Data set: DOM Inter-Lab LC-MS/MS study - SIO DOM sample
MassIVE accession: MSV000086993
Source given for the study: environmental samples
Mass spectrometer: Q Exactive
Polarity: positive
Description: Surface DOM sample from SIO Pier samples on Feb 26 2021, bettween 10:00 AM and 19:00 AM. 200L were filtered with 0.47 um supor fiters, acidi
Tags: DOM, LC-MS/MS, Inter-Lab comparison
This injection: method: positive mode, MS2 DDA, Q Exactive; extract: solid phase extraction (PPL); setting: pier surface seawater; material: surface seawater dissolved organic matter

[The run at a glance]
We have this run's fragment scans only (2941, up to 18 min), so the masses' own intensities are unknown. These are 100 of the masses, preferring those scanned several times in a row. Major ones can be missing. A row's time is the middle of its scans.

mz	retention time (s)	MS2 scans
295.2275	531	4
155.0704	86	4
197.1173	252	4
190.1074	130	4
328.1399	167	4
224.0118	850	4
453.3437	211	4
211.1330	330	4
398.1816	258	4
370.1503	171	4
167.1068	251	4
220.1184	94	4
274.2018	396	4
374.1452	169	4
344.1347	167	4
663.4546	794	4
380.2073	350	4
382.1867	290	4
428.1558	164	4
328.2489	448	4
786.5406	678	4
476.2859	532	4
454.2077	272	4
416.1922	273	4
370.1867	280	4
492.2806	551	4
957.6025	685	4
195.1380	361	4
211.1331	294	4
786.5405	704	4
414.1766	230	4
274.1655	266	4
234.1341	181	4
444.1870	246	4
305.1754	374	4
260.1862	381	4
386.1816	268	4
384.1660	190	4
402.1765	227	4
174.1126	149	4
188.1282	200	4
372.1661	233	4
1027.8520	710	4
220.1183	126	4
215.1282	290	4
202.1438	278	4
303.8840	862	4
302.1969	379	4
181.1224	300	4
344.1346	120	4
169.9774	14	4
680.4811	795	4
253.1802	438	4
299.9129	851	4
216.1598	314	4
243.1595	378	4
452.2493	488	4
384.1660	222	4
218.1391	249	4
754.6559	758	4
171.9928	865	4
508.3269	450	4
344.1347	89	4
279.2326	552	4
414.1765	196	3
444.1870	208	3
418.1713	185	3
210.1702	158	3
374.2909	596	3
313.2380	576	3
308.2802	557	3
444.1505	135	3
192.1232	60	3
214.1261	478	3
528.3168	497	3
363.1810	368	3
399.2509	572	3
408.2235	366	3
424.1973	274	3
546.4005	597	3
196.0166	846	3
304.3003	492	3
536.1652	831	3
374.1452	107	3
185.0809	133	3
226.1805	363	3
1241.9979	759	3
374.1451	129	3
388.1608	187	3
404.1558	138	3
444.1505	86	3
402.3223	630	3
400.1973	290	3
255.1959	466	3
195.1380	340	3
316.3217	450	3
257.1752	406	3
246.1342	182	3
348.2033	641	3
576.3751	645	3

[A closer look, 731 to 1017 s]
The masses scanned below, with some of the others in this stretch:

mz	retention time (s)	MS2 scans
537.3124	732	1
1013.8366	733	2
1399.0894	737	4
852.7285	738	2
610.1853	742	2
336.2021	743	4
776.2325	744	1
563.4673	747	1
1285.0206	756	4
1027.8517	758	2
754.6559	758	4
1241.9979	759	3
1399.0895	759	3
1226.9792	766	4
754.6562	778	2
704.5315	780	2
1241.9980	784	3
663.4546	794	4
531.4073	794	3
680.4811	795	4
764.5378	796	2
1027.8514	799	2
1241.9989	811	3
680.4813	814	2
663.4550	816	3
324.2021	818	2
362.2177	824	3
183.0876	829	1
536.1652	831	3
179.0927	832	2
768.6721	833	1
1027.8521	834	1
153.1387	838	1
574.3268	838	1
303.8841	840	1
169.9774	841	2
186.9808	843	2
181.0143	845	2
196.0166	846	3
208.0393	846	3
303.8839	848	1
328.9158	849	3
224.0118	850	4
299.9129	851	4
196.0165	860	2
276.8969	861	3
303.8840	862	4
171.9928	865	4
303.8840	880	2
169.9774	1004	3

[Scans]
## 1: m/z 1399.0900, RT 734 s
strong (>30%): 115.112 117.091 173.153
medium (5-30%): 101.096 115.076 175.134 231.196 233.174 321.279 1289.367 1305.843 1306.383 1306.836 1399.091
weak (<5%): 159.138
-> Small ions: 117.091 C6H13O2+, 115.112 C7H15O+, 115.076 C6H11O2+, 101.096 C6H13O+. Formula: undetermined. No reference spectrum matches.

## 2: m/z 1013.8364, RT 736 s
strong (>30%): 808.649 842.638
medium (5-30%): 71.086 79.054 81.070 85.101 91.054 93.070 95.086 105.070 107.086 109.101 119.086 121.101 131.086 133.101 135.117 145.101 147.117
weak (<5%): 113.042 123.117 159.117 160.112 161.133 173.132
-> Small ions: 107.086 C8H11+, 95.086 C7H11+, 93.070 C7H9+, 81.070 C6H9+, 79.054 C6H7+. Formula: undetermined. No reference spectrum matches.

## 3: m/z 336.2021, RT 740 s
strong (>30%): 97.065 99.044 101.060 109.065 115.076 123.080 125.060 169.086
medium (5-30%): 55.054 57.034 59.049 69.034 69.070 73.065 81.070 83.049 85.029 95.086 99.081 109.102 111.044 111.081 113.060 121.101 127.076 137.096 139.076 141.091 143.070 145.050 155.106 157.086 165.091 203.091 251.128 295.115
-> Ion C15H30NO7+, likely [M+NH4]+ of C15H26O7; structure open. Confidence 0.89.

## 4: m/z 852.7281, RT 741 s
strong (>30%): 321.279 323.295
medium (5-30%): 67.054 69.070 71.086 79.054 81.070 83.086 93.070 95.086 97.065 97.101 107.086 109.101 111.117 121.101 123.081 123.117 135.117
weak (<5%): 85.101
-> Ion C51H98NO8+, likely [M+NH4]+ of C51H94O8; structure open. Confidence 0.82.

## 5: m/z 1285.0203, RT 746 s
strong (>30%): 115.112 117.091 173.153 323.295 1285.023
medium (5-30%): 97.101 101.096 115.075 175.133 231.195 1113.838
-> Small ions: 117.091 C6H13O2+, 115.112 C7H15O+, 115.075 C6H11O2+, 101.096 C6H13O+, 97.101 C7H13+. Formula: undetermined. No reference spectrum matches.

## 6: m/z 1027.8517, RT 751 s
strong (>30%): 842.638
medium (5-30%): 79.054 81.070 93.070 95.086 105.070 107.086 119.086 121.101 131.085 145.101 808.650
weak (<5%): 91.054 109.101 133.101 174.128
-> Small ions: 145.101 C11H13+, 95.086 C7H11+, 93.070 C7H9+, 81.070 C6H9+, 79.054 C6H7+. Formula: undetermined. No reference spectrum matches.

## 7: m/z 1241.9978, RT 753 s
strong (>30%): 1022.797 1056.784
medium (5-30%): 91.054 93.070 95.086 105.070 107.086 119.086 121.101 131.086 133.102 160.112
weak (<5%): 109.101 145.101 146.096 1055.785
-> Small ions: 119.086 C9H11+, 107.086 C8H11+, 95.086 C7H11+, 93.070 C7H9+, 91.054 C7H7+. Formula: undetermined. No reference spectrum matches.

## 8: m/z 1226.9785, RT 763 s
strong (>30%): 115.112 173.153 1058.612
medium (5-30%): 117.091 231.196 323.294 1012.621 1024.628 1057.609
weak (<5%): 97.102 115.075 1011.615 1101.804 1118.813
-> Small ions: 117.091 C6H13O2+, 115.112 C7H15O+. Formula: undetermined. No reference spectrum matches.

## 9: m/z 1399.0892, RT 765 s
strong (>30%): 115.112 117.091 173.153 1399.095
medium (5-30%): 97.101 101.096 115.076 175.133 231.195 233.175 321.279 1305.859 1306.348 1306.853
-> Small ions: 117.091 C6H13O2+, 115.112 C7H15O+, 115.076 C6H11O2+, 101.096 C6H13O+, 97.101 C7H13+. Formula: undetermined. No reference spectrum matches.

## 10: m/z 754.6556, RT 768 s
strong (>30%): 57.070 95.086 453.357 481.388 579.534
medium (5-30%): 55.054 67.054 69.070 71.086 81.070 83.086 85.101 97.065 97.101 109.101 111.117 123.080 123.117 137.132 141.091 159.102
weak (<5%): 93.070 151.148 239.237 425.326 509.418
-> Tentative composition C45H88NO7+.

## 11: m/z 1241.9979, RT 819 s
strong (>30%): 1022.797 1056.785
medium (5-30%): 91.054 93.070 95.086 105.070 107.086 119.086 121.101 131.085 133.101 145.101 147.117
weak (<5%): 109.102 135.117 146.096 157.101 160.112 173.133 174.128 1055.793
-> Small ions: 119.086 C9H11+, 107.086 C8H11+, 95.086 C7H11+, 93.070 C7H9+, 91.054 C7H7+. Formula: undetermined. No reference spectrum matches.

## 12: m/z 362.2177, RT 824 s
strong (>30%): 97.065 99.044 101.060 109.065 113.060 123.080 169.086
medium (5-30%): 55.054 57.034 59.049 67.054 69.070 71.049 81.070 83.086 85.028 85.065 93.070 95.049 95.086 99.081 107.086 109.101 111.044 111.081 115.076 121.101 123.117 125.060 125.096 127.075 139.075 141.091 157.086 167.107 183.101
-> Ion C17H32NO7+, likely [M+NH4]+ of C17H28O7; structure open. Confidence 0.86.

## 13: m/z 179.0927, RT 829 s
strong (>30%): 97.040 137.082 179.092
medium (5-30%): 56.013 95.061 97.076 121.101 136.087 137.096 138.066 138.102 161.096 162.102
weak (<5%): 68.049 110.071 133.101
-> Losses from the precursor: C2H2O to 137.082. Ion C8H11N4O+, likely [M+H]+ of C8H10N4O; structure open. Confidence 0.78.
Possible structures for C8H10N4O [M+H]+ (probability): N-[(Z)-1-pyrazin-2-ylethylideneamino]acetamide, CC(=O)NN=C(C)c1cnccn1, p=0.10 | not listed, p=0.90

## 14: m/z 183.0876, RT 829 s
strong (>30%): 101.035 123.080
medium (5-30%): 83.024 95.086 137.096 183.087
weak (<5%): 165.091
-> Tentative composition C7H11N4O2+. The call may need more than this one scan. Confidence 0.57.

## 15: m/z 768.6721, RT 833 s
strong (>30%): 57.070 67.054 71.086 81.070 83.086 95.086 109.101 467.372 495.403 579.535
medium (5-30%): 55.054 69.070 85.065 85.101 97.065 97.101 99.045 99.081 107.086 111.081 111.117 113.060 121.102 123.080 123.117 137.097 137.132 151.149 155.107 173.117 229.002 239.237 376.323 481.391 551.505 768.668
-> Tentative composition C46H90NO7+.

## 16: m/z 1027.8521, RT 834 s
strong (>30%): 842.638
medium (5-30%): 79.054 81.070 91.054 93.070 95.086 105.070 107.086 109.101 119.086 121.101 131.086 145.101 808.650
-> Small ions: 107.086 C8H11+, 95.086 C7H11+, 93.070 C7H9+, 81.070 C6H9+, 79.054 C6H7+. Formula: undetermined. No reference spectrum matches.

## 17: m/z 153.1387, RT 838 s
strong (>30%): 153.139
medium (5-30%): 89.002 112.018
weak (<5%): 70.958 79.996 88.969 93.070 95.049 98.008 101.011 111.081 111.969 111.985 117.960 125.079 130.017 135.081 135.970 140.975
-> Tentative composition C9H17N2+. The call may need more than this one scan.

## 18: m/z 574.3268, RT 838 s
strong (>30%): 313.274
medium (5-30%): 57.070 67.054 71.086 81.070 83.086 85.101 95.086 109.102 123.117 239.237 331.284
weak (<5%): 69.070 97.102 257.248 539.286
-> A weak lead: SQMG 16:0, C25H48O11S, [M+NH4]+. Confidence 0.68.

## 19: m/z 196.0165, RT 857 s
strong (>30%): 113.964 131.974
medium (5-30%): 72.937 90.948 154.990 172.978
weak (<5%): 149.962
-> Reads as inorganic or metal-containing ion. Confidence 0.80.

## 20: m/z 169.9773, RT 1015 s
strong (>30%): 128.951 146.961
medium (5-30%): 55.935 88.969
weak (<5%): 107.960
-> Reads as inorganic or metal-containing ion. Confidence 0.80.

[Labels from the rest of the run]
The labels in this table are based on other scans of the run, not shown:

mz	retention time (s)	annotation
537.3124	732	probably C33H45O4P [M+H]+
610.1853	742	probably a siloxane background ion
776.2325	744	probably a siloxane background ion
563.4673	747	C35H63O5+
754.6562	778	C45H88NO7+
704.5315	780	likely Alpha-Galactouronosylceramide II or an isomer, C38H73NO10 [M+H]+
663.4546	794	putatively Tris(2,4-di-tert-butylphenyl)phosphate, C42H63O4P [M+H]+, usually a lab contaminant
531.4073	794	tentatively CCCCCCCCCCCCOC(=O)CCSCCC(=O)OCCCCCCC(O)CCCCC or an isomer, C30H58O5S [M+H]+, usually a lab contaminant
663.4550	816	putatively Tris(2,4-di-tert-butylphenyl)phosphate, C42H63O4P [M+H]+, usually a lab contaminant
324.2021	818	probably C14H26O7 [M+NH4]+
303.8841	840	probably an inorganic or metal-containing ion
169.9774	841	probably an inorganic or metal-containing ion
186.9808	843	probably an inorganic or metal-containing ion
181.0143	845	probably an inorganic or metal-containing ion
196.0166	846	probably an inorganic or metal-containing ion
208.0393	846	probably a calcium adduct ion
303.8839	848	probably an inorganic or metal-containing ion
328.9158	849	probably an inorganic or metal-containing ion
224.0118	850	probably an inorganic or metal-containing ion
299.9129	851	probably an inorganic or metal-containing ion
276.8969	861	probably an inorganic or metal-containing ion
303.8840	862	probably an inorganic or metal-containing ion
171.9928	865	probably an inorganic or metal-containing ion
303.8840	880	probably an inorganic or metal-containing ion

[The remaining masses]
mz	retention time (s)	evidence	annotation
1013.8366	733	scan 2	unknown
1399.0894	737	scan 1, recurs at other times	unknown (perhaps background, or a peak's tail)
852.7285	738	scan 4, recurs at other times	probably C51H94O8 [M+NH4]+ (perhaps background, or a peak's tail)
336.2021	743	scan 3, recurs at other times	probably C15H26O7 [M+NH4]+ (perhaps background, or a peak's tail)
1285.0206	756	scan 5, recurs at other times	unknown (perhaps background, or a peak's tail)
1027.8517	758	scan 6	unknown
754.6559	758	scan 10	tentatively C45H88NO7+
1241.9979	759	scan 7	unknown
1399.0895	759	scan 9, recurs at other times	unknown (perhaps background, or a peak's tail)
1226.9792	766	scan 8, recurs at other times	unknown (perhaps background, or a peak's tail)
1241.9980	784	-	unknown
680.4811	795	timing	probably [M+NH4]+ of the molecule that gives 663.4546 (putatively Tris(2,4-di-tert-butylphenyl)phosphate), usually a lab contaminant
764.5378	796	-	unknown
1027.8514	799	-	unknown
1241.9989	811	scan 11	unknown
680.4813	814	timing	probably [M+NH4]+ of the molecule that gives 663.4550 (putatively Tris(2,4-di-tert-butylphenyl)phosphate), usually a lab contaminant
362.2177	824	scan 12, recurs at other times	probably C17H28O7 [M+NH4]+ (perhaps background, or a peak's tail)
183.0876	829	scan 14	tentatively C7H11N4O2+
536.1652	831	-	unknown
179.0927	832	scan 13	probably C8H10N4O [M+H]+
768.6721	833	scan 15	tentatively C46H90NO7+
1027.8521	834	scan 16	unknown
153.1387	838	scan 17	tentatively C9H17N2+
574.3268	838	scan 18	tentatively SQMG 16:0, C25H48O11S [M+NH4]+
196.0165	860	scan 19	probably an inorganic or metal-containing ion
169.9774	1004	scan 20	probably an inorganic or metal-containing ion

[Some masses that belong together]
- At 794 s, 2 masses probably come from one molecule, putatively Tris(2,4-di-tert-butylphenyl)phosphate (C42H63O4P), usually a lab contaminant: 663.4546 [M+H]+ and 680.4811 [M+NH4]+.
- At 816 s, 2 masses probably come from one molecule, putatively Tris(2,4-di-tert-butylphenyl)phosphate (C42H63O4P), usually a lab contaminant: 663.4550 [M+H]+ and 680.4813 [M+NH4]+.